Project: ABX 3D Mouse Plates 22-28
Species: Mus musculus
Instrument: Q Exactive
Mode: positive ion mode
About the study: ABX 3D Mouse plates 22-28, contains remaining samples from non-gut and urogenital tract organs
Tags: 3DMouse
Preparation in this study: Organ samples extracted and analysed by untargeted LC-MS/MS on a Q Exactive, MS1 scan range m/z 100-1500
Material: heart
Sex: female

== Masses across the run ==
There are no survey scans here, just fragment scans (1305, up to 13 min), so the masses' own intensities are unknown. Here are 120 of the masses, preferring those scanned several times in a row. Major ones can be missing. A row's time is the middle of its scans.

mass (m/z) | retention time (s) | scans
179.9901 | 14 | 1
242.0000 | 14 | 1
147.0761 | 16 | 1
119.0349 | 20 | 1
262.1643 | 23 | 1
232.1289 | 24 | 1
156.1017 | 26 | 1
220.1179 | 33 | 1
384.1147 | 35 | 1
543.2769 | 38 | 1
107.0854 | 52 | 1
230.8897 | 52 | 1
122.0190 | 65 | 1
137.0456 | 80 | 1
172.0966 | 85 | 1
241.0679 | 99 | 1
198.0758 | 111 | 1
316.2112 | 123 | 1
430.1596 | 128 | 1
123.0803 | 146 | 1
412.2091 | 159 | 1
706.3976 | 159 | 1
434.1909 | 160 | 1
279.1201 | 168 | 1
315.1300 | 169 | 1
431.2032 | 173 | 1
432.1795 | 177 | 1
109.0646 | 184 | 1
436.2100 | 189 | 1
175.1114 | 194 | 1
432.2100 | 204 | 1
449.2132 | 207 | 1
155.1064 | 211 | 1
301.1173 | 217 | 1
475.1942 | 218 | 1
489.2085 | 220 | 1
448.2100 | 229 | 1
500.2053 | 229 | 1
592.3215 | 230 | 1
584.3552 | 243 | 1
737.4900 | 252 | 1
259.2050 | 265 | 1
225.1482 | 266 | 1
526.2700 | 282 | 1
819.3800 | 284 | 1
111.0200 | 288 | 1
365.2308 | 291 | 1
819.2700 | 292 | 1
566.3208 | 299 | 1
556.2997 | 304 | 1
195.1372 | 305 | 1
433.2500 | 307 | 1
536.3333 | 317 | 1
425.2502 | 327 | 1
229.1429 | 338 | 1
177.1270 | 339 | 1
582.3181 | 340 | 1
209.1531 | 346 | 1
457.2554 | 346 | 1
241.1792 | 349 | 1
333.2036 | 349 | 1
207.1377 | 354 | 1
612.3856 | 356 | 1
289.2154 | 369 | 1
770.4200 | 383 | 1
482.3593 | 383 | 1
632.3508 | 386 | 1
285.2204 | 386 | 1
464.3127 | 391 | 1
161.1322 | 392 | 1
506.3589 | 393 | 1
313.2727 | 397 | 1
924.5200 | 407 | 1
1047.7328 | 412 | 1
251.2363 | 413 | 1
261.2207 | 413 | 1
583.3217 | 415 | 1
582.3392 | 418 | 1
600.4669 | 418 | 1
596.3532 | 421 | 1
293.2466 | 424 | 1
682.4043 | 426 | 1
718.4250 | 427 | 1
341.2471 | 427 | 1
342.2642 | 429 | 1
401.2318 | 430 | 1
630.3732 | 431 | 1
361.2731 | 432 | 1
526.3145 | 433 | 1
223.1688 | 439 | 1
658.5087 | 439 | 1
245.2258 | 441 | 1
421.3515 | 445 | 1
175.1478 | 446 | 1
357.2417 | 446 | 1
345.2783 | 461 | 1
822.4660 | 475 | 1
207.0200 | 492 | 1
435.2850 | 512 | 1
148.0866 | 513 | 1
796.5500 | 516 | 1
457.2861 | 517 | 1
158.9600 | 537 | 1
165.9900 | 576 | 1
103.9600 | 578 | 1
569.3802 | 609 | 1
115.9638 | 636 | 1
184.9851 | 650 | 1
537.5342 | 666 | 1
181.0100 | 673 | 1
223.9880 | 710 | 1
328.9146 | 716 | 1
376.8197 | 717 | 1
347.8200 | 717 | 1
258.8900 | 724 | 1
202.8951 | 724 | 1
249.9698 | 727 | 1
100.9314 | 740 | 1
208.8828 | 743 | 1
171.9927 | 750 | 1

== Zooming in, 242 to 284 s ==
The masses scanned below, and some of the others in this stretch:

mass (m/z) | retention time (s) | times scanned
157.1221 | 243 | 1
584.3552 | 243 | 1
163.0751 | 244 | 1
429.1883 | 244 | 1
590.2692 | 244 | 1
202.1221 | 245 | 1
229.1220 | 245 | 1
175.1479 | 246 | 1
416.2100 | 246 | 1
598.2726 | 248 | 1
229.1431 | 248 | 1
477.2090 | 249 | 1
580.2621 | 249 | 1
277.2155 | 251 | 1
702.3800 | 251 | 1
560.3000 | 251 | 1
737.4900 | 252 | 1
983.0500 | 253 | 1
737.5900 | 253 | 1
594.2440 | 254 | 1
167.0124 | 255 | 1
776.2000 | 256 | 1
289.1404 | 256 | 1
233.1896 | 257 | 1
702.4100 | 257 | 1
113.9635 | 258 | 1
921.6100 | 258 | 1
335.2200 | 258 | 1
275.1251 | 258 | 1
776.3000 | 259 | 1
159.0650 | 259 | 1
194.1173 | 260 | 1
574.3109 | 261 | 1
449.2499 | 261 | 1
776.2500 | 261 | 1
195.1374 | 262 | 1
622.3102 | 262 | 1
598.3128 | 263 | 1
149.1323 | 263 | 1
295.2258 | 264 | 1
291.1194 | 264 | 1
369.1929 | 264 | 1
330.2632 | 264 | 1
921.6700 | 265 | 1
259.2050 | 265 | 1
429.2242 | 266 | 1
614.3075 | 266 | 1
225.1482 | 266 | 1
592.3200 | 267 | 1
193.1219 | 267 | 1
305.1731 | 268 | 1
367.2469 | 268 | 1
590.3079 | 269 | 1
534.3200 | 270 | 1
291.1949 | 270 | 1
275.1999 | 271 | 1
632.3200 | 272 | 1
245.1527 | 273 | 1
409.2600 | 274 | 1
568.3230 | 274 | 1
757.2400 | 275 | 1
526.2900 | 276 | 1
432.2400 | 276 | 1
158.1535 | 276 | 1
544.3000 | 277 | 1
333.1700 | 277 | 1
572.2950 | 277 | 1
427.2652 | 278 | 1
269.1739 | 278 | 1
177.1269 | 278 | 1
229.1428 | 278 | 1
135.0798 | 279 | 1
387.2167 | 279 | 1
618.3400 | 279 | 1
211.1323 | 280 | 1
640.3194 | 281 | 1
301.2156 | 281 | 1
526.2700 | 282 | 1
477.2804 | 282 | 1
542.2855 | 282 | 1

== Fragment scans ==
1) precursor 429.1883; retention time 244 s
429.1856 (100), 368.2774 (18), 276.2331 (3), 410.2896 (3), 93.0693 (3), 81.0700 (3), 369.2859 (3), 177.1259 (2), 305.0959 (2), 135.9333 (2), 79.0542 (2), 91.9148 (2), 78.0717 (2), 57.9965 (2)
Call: By mass alone: 93.0693 C7H9+, 81.0700 C6H9+, 79.0542 C6H7+.

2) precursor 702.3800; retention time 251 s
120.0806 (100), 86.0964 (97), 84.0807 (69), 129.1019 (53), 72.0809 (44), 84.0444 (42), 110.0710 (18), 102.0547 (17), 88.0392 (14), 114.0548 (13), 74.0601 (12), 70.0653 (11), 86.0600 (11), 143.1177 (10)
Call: By mass alone: 143.1177 C7H15N2O+, 129.1019 C6H13N2O+, 120.0806 C8H10N+, 114.0548 C5H8NO2+, 110.0710 C5H8N3+, 102.0547 C4H8NO2+, 88.0392 C3H6NO2+, 86.0964 C5H12N+, 86.0600 C4H8NO+, 84.0807 C5H10N+, 84.0444 C4H6NO+, 74.0601 C3H8NO+, 72.0809 C4H10N+, 70.0653 C4H8N+. Commonly read as 120.0806 (phenylalanine immonium), 110.0710 (histidine immonium), 86.0964 (leucine or isoleucine immonium), though other structures fit.

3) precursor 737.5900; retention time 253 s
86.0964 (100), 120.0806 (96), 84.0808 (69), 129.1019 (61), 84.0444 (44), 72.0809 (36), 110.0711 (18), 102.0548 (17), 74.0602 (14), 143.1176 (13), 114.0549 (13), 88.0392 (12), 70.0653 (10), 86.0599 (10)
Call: By mass alone: 143.1176 C7H15N2O+, 129.1019 C6H13N2O+, 120.0806 C8H10N+, 114.0549 C5H8NO2+, 110.0711 C5H8N3+, 102.0548 C4H8NO2+, 88.0392 C3H6NO2+, 86.0964 C5H12N+, 86.0599 C4H8NO+, 84.0808 C5H10N+, 84.0444 C4H6NO+, 74.0602 C3H8NO+, 72.0809 C4H10N+, 70.0653 C4H8N+. Commonly read as 120.0806 (phenylalanine immonium), 110.0711 (histidine immonium), 84.0808 (lysine or pipecolate immonium), though other structures fit.

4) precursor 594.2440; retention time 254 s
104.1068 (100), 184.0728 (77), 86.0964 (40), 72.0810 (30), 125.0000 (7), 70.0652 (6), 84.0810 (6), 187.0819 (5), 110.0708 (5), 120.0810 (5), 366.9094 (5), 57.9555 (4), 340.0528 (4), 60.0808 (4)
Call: By mass alone: 120.0810 C8H10N+, 110.0708 C5H8N3+, 104.1068 C5H14NO+, 86.0964 C5H12N+, 84.0810 C5H10N+, 72.0810 C4H10N+, 70.0652 C4H8N+. Commonly read as 104.1068 (choline), though other structures fit.

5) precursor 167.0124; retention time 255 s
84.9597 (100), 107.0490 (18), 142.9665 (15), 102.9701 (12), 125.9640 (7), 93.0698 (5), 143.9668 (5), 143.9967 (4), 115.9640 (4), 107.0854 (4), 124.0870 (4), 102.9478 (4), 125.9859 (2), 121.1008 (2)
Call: Likely inorganic or metal-containing ion.

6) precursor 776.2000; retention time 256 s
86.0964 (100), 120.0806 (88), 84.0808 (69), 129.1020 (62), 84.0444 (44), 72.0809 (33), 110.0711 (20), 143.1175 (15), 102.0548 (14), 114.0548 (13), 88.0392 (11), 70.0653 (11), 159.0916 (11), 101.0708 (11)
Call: By mass alone: 159.0916 C10H11N2+, 143.1175 C7H15N2O+, 129.1020 C6H13N2O+, 120.0806 C8H10N+, 114.0548 C5H8NO2+, 110.0711 C5H8N3+, 102.0548 C4H8NO2+, 101.0708 C4H9N2O+, 88.0392 C3H6NO2+, 86.0964 C5H12N+, 84.0808 C5H10N+, 84.0444 C4H6NO+, 72.0809 C4H10N+, 70.0653 C4H8N+. Commonly read as 120.0806 (phenylalanine immonium), 110.0711 (histidine immonium), 86.0964 (leucine or isoleucine immonium), though other structures fit.

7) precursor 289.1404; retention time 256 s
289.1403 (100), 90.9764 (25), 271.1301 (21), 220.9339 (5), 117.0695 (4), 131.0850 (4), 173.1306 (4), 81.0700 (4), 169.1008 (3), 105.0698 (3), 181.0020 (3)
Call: Best ion formula, uncertain: C15H22NaO4+. A better scan would help confirm this.
Fragment ions:
- m/z 289.1403 C15H22NaO4+ (precursor)
- m/z 271.1301 C15H20NaO3+ (loss of H2O)
- m/z 169.1008 C13H13+
- m/z 131.0850 C10H11+ (loss of C5H11NaO4)
- m/z 117.0695 C9H9+ (loss of C6H13NaO4)
- m/z 105.0698 C8H9+ (loss of C7H13NaO4)
- m/z 81.0700 C6H9+

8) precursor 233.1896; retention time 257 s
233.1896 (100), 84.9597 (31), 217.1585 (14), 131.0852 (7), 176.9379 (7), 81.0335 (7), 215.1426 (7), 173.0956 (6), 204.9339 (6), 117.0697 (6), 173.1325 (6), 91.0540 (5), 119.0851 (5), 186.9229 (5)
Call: Best ion formula, uncertain: C16H25O+.

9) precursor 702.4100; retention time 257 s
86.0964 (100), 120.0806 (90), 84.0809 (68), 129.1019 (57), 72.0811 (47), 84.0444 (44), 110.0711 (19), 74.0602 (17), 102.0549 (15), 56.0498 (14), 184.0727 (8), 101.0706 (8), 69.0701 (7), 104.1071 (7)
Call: By mass alone: 129.1019 C6H13N2O+, 120.0806 C8H10N+, 110.0711 C5H8N3+, 104.1071 C5H14NO+, 102.0549 C4H8NO2+, 101.0706 C4H9N2O+, 86.0964 C5H12N+, 84.0809 C5H10N+, 84.0444 C4H6NO+, 74.0602 C3H8NO+, 72.0811 C4H10N+, 69.0701 C5H9+, 56.0498 C3H6N+. Commonly read as 120.0806 (phenylalanine immonium), 110.0711 (histidine immonium), 84.0809 (lysine or pipecolate immonium), though other structures fit.

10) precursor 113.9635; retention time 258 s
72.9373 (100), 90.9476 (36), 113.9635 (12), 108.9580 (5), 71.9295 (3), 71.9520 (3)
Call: Likely inorganic or metal-containing ion.

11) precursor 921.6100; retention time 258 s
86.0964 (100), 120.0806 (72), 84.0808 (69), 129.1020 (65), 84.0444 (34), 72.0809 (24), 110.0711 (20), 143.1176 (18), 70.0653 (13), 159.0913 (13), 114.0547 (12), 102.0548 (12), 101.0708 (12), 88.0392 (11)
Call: By mass alone: 159.0913 C10H11N2+, 143.1176 C7H15N2O+, 129.1020 C6H13N2O+, 120.0806 C8H10N+, 114.0547 C5H8NO2+, 110.0711 C5H8N3+, 102.0548 C4H8NO2+, 101.0708 C4H9N2O+, 88.0392 C3H6NO2+, 86.0964 C5H12N+, 84.0808 C5H10N+, 84.0444 C4H6NO+, 72.0809 C4H10N+, 70.0653 C4H8N+. Commonly read as 120.0806 (phenylalanine immonium), 110.0711 (histidine immonium), 86.0964 (leucine or isoleucine immonium), though other structures fit.

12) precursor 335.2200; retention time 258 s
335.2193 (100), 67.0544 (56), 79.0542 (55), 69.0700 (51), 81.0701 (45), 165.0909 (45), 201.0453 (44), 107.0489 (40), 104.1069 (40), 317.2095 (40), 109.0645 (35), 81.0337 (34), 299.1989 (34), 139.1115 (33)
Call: C20H31O4+; most likely C20H30O4 as [M+H]+. No structure assigned.
Fragment ions:
- m/z 335.2193 C20H31O4+ (precursor)
- m/z 317.2095 C20H29O3+ (loss of H2O)
- m/z 165.0909 C10H13O2+ (loss of C10H18O2)
- m/z 139.1115 C9H15O+ (loss of C11H16O3)
- m/z 109.0645 C7H9O+
- m/z 107.0489 C7H7O+
- m/z 81.0701 C6H9+
- m/z 81.0337 C5H5O+
- m/z 79.0542 C6H7+
- m/z 69.0700 C5H9+
- m/z 67.0544 C5H7+

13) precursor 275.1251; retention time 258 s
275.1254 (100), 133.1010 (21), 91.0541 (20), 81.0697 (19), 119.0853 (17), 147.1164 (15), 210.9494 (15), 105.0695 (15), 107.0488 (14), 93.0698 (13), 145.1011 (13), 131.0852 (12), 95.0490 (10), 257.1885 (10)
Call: Best ion formula, uncertain: C14H20NaO4+.
Fragment ions:
- m/z 275.1254 C14H20NaO4+ (precursor)
- m/z 147.1164 C11H15+ (loss of C3H5NaO4)
- m/z 145.1011 C11H13+ (loss of C3H7NaO4)
- m/z 133.1010 C10H13+ (loss of C4H7NaO4)
- m/z 131.0852 C10H11+ (loss of C4H9NaO4)
- m/z 119.0853 C9H11+ (loss of C5H9NaO4)
- m/z 107.0488 C7H7O+ (loss of C7H13NaO3)
- m/z 105.0695 C8H9+ (loss of C6H11NaO4)
- m/z 95.0490 C6H7O+ (loss of C8H13NaO3)
- m/z 93.0698 C7H9+ (loss of C7H11NaO4)
- m/z 91.0541 C7H7+ (loss of C7H13NaO4)
- m/z 81.0697 C6H9+ (loss of C8H11NaO4)

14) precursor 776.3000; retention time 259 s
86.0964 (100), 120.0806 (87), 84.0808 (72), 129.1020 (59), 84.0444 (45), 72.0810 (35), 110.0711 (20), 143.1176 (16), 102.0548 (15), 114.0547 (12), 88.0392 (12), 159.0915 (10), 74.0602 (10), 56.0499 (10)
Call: By mass alone: 159.0915 C10H11N2+, 143.1176 C7H15N2O+, 129.1020 C6H13N2O+, 120.0806 C8H10N+, 114.0547 C5H8NO2+, 110.0711 C5H8N3+, 102.0548 C4H8NO2+, 88.0392 C3H6NO2+, 86.0964 C5H12N+, 84.0808 C5H10N+, 84.0444 C4H6NO+, 74.0602 C3H8NO+, 72.0810 C4H10N+, 56.0499 C3H6N+. Commonly read as 120.0806 (phenylalanine immonium), 110.0711 (histidine immonium), 86.0964 (leucine or isoleucine immonium), though other structures fit.

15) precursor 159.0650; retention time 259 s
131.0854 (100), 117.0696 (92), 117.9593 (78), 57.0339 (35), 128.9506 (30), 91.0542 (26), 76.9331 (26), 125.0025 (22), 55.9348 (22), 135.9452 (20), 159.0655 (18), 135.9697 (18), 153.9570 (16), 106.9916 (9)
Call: Best ion formula, uncertain: C7H11O4+. A better scan would help confirm this.

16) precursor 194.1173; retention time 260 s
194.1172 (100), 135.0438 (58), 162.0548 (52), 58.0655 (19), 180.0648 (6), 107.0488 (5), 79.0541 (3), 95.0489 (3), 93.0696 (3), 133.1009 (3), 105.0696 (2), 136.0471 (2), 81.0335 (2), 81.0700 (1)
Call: C11H16NO2+; most likely C11H15NO2 as [M+H]+. No structure assigned.
Fragment ions:
- m/z 194.1172 C11H16NO2+ (precursor)
- m/z 135.0438 C8H7O2+ (loss of C3H9N)
- m/z 133.1009 C10H13+ (loss of CH3NO2)
- m/z 107.0488 C7H7O+ (loss of C4H9NO)
- m/z 95.0489 C6H7O+ (loss of C5H9NO)
- m/z 93.0696 C7H9+ (loss of C4H7NO2)
- m/z 79.0541 C6H7+ (loss of C5H9NO2)
- m/z 58.0655 C3H8N+ (loss of C8H8O2)
Possible structures for C11H15NO2 [M+H]+ (probability):
- CNC(C)Cc1cccc(C(=O)O)c1 (in silico): 5%
- Butyl 4-aminobenzoate, CCCCOC(=O)c1ccc(N)cc1: 4%
- 1,3-Benzodioxolylbutanamine, CCC(N)Cc1ccc2c(c1)OCO2: 3%
- something else: 88%

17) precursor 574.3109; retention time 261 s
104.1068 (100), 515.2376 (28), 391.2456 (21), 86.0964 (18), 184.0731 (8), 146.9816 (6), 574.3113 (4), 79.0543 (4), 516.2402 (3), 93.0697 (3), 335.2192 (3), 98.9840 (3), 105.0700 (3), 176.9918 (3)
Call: A weak lead: LPC 18:2;O2, C26H50NO9P, [M+Na]+.
Fragment ions:
- m/z 574.3113 C26H50NNaO9P+ (precursor)
- m/z 515.2376 C23H41NaO9P+ (loss of C3H9N)
- m/z 391.2456 C21H36NaO5+ (loss of C5H14NO4P)
- m/z 146.9816 C2H5NaO4P+
- m/z 104.1068 C5H14NO+
- m/z 86.0964 C5H12N+

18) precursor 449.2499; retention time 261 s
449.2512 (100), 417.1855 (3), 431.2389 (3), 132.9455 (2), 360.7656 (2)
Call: Best ion formula, uncertain: C23H38NaO7+. This ion alone may not settle the call.

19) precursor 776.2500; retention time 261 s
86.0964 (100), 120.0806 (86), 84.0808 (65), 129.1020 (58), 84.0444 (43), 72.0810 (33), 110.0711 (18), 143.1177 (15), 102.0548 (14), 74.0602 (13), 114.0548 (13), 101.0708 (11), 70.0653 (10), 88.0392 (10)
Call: By mass alone: 143.1177 C7H15N2O+, 129.1020 C6H13N2O+, 120.0806 C8H10N+, 114.0548 C5H8NO2+, 110.0711 C5H8N3+, 102.0548 C4H8NO2+, 101.0708 C4H9N2O+, 88.0392 C3H6NO2+, 86.0964 C5H12N+, 84.0808 C5H10N+, 84.0444 C4H6NO+, 74.0602 C3H8NO+, 72.0810 C4H10N+, 70.0653 C4H8N+. Commonly read as 120.0806 (phenylalanine immonium), 110.0711 (histidine immonium), 84.0808 (lysine or pipecolate immonium), though other structures fit.

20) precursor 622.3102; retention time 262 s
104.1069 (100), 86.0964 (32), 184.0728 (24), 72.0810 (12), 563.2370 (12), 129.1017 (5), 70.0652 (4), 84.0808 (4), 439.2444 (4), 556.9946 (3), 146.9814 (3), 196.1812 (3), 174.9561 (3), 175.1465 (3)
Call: A weak lead: PC 22:5;O, C30H50NO9P, [M+Na]+.
Fragment ions:
- m/z 563.2370 C27H41NaO9P+ (loss of C3H9N)
- m/z 104.1069 C5H14NO+
- m/z 86.0964 C5H12N+
- m/z 72.0810 C4H10N+
- m/z 70.0652 C4H8N+

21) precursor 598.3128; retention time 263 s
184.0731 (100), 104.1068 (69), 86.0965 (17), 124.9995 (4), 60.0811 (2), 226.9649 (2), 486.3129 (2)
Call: Tentative formulas, best first: C30H49NO9P+ 0.72; C35H45NNaO6+ 0.10. The first would be C30H48NO9P as [M+H]+. Under C30H49NO9P+: fragments: 184.0731 C5H15NO4P+, 124.9995 C2H6O4P+, 104.1068 C5H14NO+, 86.0965 C5H12N+.

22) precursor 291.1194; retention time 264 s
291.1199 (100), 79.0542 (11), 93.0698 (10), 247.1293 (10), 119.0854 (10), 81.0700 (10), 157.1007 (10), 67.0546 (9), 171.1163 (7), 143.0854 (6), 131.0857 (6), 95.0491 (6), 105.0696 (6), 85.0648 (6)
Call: Best ion formula, uncertain: C14H20NaO5+.
Fragment ions:
- m/z 291.1199 C14H20NaO5+ (precursor)
- m/z 247.1293 C13H20NaO3+ (loss of CO2)
- m/z 171.1163 C13H15+
- m/z 157.1007 C12H13+
- m/z 143.0854 C11H11+
- m/z 131.0857 C10H11+ (loss of C4H9NaO5)
- m/z 119.0854 C9H11+ (loss of C5H9NaO5)
- m/z 105.0696 C8H9+ (loss of C6H11NaO5)
- m/z 95.0491 C6H7O+ (loss of C8H13NaO4)
- m/z 93.0698 C7H9+ (loss of C7H11NaO5)
- m/z 85.0648 C5H9O+
- m/z 81.0700 C6H9+
- m/z 79.0542 C6H7+
- m/z 67.0546 C5H7+

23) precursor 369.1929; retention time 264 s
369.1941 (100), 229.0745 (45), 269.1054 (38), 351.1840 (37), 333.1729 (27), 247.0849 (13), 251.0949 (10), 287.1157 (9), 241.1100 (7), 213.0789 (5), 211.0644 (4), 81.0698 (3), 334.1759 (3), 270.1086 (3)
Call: Losses from the precursor: 2 H2O to 333.1729. By mass alone: 81.0698 C6H9+. Tentative formulas, best first: C16H33O7S+ 0.33.

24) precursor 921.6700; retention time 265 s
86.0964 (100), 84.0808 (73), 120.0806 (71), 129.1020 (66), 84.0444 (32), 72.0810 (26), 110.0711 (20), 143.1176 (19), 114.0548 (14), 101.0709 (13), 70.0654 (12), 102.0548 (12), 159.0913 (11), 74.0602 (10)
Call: By mass alone: 159.0913 C10H11N2+, 143.1176 C7H15N2O+, 129.1020 C6H13N2O+, 120.0806 C8H10N+, 114.0548 C5H8NO2+, 110.0711 C5H8N3+, 102.0548 C4H8NO2+, 101.0709 C4H9N2O+, 86.0964 C5H12N+, 84.0808 C5H10N+, 84.0444 C4H6NO+, 74.0602 C3H8NO+, 72.0810 C4H10N+, 70.0654 C4H8N+. Commonly read as 120.0806 (phenylalanine immonium), 110.0711 (histidine immonium), 86.0964 (leucine or isoleucine immonium), though other structures fit.

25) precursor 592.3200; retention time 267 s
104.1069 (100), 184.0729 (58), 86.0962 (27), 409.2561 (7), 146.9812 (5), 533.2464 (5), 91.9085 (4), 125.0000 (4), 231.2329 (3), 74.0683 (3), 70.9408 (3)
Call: A weak lead: LPC 18:1;O3, C26H52NO10P, [M+Na]+.
Fragment ions:
- m/z 533.2464 C23H43NaO10P+ (loss of C3H9N)
- m/z 409.2561 C21H38NaO6+ (loss of C5H14NO4P)
- m/z 146.9812 C2H5NaO4P+
- m/z 104.1069 C5H14NO+
- m/z 86.0962 C5H12N+

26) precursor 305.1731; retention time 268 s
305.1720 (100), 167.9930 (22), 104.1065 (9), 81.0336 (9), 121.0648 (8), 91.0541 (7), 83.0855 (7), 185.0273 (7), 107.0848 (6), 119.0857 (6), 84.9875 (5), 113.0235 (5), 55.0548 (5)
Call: By mass alone: 121.0648 C8H9O+, 119.0857 C9H11+, 113.0235 C5H5O3+, 107.0848 C8H11+, 104.1065 C5H14NO+, 91.0541 C7H7+, 83.0855 C6H11+, 81.0336 C5H5O+. Commonly read as 104.1065 (choline), 91.0541 (benzyl or tropylium), though other structures fit.

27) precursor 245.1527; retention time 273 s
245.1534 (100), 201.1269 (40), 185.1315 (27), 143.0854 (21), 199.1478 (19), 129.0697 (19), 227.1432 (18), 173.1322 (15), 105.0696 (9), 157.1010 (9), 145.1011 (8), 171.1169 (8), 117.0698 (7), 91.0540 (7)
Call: The ion is C16H21O2+.
Fragment ions:
- m/z 245.1534 C16H21O2+ (precursor)
- m/z 227.1432 C16H19O+ (loss of H2O)
- m/z 201.1269 C14H17O+ (loss of C2H4O)
- m/z 199.1478 C15H19+ (loss of CH2O2)
- m/z 185.1315 C14H17+ (loss of C2H4O2)
- m/z 173.1322 C13H17+ (loss of C3H4O2)
- m/z 171.1169 C13H15+ (loss of C3H6O2)
- m/z 157.1010 C12H13+ (loss of C4H8O2)
- m/z 145.1011 C11H13+ (loss of C5H8O2)
- m/z 143.0854 C11H11+ (loss of C5H10O2)
- m/z 129.0697 C10H9+ (loss of C6H12O2)
- m/z 117.0698 C9H9+ (loss of C7H12O2)
- m/z 105.0696 C8H9+ (loss of C8H12O2)
- m/z 91.0540 C7H7+ (loss of C9H14O2)
Possible structures for C16H24O4 [M+H-2H2O]+ (probability):
- CC1CCCC=CC2CC(O)CC2C(O)C=CC(=O)O1: 24%
- something else: 76%

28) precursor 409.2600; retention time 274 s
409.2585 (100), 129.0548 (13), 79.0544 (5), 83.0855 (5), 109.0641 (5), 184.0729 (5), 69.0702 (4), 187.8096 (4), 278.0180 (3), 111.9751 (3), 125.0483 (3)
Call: By mass alone: 129.0548 C6H9O3+, 83.0855 C6H11+, 79.0544 C6H7+, 69.0702 C5H9+. Tentative formulas, best first: C20H41O6S+ 0.09.

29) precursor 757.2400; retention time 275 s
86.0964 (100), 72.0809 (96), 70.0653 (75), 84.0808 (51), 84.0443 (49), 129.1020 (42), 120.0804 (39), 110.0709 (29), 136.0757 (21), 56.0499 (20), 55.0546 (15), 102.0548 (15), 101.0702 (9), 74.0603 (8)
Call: By mass alone: 136.0757 C8H10NO+, 129.1020 C6H13N2O+, 120.0804 C8H10N+, 110.0709 C5H8N3+, 102.0548 C4H8NO2+, 101.0702 C4H9N2O+, 86.0964 C5H12N+, 84.0808 C5H10N+, 84.0443 C4H6NO+, 74.0603 C3H8NO+, 72.0809 C4H10N+, 70.0653 C4H8N+, 56.0499 C3H6N+, 55.0546 C4H7+. Commonly read as 136.0757 (tyrosine immonium), 120.0804 (phenylalanine immonium), 110.0709 (histidine immonium), though other structures fit. Tentative formulas, best first: C31H41N4O18+ 0.11.

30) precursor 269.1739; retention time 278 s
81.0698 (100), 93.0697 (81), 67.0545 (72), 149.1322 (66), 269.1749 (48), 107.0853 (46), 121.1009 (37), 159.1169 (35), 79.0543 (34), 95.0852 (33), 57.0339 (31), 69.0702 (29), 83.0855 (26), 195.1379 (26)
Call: The ion is C15H25O4+.
Fragment ions:
- m/z 269.1749 C15H25O4+ (precursor)
- m/z 195.1379 C12H19O2+ (loss of C3H6O2)
- m/z 159.1169 C12H15+
- m/z 149.1322 C11H17+ (loss of C4H8O4)
- m/z 121.1009 C9H13+ (loss of C6H12O4)
- m/z 107.0853 C8H11+ (loss of C7H14O4)
- m/z 95.0852 C7H11+ (loss of C8H14O4)
- m/z 93.0697 C7H9+ (loss of C8H16O4)
- m/z 83.0855 C6H11+ (loss of C9H14O4)
- m/z 81.0698 C6H9+ (loss of C9H16O4)
- m/z 79.0543 C6H7+ (loss of C9H18O4)
- m/z 69.0702 C5H9+
- m/z 67.0545 C5H7+
- m/z 57.0339 C3H5O+

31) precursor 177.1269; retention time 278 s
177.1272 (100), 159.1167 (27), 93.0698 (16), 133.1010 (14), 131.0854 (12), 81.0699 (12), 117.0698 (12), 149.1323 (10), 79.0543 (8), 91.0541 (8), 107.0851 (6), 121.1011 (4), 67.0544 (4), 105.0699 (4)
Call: The ion is C12H17O+.
Fragment ions:
- m/z 177.1272 C12H17O+ (precursor)
- m/z 159.1167 C12H15+ (loss of H2O)
- m/z 149.1323 C11H17+ (loss of CO)
- m/z 133.1010 C10H13+ (loss of C2H4O)
- m/z 131.0854 C10H11+ (loss of C2H6O)
- m/z 121.1011 C9H13+ (loss of C3H4O)
- m/z 117.0698 C9H9+ (loss of C3H8O)
- m/z 107.0851 C8H11+ (loss of C4H6O)
- m/z 105.0699 C8H9+ (loss of C4H8O)
- m/z 93.0698 C7H9+ (loss of C5H8O)
- m/z 91.0541 C7H7+ (loss of C5H10O)
- m/z 81.0699 C6H9+ (loss of C6H8O)
- m/z 79.0543 C6H7+ (loss of C6H10O)
- m/z 67.0544 C5H7+ (loss of C7H10O)

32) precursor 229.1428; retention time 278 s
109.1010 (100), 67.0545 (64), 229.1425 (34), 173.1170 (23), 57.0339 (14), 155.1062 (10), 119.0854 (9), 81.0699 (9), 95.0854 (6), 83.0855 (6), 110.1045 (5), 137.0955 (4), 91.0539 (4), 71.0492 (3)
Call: C12H21O4+; most likely C12H20O4 as [M+H]+. No structure assigned.
Fragment ions:
- m/z 229.1425 C12H21O4+ (precursor)
- m/z 173.1170 C9H17O3+ (loss of C3H4O)
- m/z 155.1062 C9H15O2+ (loss of C3H6O2)
- m/z 137.0955 C9H13O+ (loss of C3H8O3)
- m/z 119.0854 C9H11+
- m/z 109.1010 C8H13+ (loss of C4H8O4)
- m/z 95.0854 C7H11+ (loss of C5H10O4)
- m/z 83.0855 C6H11+ (loss of C6H10O4)
- m/z 81.0699 C6H9+ (loss of C6H12O4)
- m/z 67.0545 C5H7+ (loss of C7H14O4)
- m/z 57.0339 C3H5O+ (loss of C9H16O3)

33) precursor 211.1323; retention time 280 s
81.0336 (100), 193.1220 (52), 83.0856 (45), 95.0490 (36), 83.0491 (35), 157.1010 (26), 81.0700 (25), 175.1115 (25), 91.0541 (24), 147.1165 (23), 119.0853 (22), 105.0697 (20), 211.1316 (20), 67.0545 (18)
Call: The ion is C12H19O3+.
Fragment ions:
- m/z 211.1316 C12H19O3+ (precursor)
- m/z 193.1220 C12H17O2+ (loss of H2O)
- m/z 175.1115 C12H15O+ (loss of 2 H2O)
- m/z 157.1010 C12H13+ (loss of 3 H2O)
- m/z 147.1165 C11H15+ (loss of CH2O2 + H2O)
- m/z 119.0853 C9H11+ (loss of C3H8O3)
- m/z 105.0697 C8H9+ (loss of C4H10O3)
- m/z 95.0490 C6H7O+ (loss of C6H12O2)
- m/z 91.0541 C7H7+ (loss of C5H12O3)
- m/z 83.0856 C6H11+ (loss of C6H8O3)
- m/z 83.0491 C5H7O+ (loss of C7H12O2)
- m/z 81.0700 C6H9+ (loss of C6H10O3)
- m/z 81.0336 C5H5O+ (loss of C7H14O2)
- m/z 67.0545 C5H7+ (loss of C7H12O3)

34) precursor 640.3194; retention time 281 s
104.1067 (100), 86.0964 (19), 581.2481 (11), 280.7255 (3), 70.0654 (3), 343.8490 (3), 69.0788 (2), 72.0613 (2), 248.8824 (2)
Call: Probably PC 22:4;O2, C30H52NO10P, as [M+Na]+.
Fragment ions:
- m/z 581.2481 C27H43NaO10P+ (loss of C3H9N)
- m/z 104.1067 C5H14NO+
- m/z 86.0964 C5H12N+

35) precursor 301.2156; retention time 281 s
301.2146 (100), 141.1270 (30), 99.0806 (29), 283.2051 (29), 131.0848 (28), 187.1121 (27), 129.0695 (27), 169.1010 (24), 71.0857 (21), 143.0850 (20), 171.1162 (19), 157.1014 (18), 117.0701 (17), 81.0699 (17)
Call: The ion is C20H29O2+.
Fragment ions:
- m/z 301.2146 C20H29O2+ (precursor)
- m/z 283.2051 C20H27O+ (loss of H2O)
- m/z 187.1121 C13H15O+ (loss of C7H14O)
- m/z 171.1162 C13H15+ (loss of C7H14O2)
- m/z 169.1010 C13H13+ (loss of C7H16O2)
- m/z 157.1014 C12H13+ (loss of C8H16O2)
- m/z 143.0850 C11H11+ (loss of C9H18O2)
- m/z 141.1270 C9H17O+ (loss of C11H12O)
- m/z 131.0848 C10H11+ (loss of C10H18O2)
- m/z 129.0695 C10H9+ (loss of C10H20O2)
- m/z 117.0701 C9H9+ (loss of C11H20O2)
- m/z 99.0806 C6H11O+
- m/z 81.0699 C6H9+
- m/z 71.0857 C5H11+

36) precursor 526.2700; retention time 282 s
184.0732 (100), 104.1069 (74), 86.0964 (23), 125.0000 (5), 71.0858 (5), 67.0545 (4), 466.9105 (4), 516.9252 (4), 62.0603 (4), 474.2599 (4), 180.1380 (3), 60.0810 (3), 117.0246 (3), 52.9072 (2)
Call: By mass alone: 104.1069 C5H14NO+, 86.0964 C5H12N+. Commonly read as 104.1069 (choline), though other structures fit.

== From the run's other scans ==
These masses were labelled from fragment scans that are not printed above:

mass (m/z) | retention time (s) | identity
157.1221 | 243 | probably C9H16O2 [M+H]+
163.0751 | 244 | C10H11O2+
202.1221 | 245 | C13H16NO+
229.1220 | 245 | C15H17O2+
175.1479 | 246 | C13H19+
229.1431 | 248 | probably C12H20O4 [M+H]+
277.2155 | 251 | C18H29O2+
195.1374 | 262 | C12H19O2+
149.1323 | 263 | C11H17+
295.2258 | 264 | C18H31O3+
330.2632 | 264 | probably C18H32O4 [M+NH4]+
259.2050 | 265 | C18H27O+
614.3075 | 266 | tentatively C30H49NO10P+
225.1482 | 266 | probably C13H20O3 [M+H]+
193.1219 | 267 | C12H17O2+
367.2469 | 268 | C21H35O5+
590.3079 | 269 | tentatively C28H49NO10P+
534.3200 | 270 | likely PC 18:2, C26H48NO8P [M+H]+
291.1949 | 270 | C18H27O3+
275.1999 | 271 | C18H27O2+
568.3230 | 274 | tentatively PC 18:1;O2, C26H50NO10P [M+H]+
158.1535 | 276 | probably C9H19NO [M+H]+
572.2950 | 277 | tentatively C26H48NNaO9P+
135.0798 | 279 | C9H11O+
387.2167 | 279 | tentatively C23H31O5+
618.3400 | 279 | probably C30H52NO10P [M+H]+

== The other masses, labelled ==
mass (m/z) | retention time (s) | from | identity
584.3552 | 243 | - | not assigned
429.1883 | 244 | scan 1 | not assigned
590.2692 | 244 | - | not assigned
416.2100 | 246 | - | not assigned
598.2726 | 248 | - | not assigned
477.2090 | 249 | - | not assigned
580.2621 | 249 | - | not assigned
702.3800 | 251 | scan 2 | not assigned
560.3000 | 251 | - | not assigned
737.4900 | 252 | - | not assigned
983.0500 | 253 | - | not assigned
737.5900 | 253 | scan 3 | not assigned
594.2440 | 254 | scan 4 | not assigned
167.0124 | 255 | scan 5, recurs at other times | probably an inorganic or metal-containing ion (perhaps background, or a peak's tail)
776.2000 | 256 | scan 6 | not assigned
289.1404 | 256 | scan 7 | tentatively C15H22NaO4+
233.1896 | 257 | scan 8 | tentatively C16H25O+
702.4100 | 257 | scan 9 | not assigned
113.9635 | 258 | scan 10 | probably an inorganic or metal-containing ion
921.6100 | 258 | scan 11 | not assigned
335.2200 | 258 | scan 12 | probably C20H30O4 [M+H]+
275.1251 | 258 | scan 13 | tentatively C14H20NaO4+
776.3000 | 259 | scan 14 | not assigned
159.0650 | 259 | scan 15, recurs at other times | tentatively C7H11O4+ (perhaps background, or a peak's tail)
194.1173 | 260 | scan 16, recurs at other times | probably C11H15NO2 [M+H]+ (perhaps background, or a peak's tail)
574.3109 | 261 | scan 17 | tentatively LPC 18:2;O2, C26H50NO9P [M+Na]+
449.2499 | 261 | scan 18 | tentatively C23H38NaO7+
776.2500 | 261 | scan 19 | not assigned
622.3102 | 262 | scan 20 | tentatively PC 22:5;O, C30H50NO9P [M+Na]+
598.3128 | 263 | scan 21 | not assigned
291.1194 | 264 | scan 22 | tentatively C14H20NaO5+
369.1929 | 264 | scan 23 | not assigned
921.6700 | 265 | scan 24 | not assigned
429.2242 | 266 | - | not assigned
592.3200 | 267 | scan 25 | tentatively LPC 18:1;O3, C26H52NO10P [M+Na]+
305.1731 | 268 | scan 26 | not assigned
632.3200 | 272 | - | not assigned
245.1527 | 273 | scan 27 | C16H21O2+
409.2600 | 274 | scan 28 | not assigned
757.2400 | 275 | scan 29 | not assigned
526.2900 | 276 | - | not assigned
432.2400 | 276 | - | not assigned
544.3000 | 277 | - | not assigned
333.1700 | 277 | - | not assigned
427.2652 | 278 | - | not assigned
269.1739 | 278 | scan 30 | C15H25O4+
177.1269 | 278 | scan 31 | C12H17O+
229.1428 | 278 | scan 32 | probably C12H20O4 [M+H]+
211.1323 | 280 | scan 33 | C12H19O3+
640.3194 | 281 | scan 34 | likely PC 22:4;O2, C30H52NO10P [M+Na]+
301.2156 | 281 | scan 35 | C20H29O2+
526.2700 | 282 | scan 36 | not assigned
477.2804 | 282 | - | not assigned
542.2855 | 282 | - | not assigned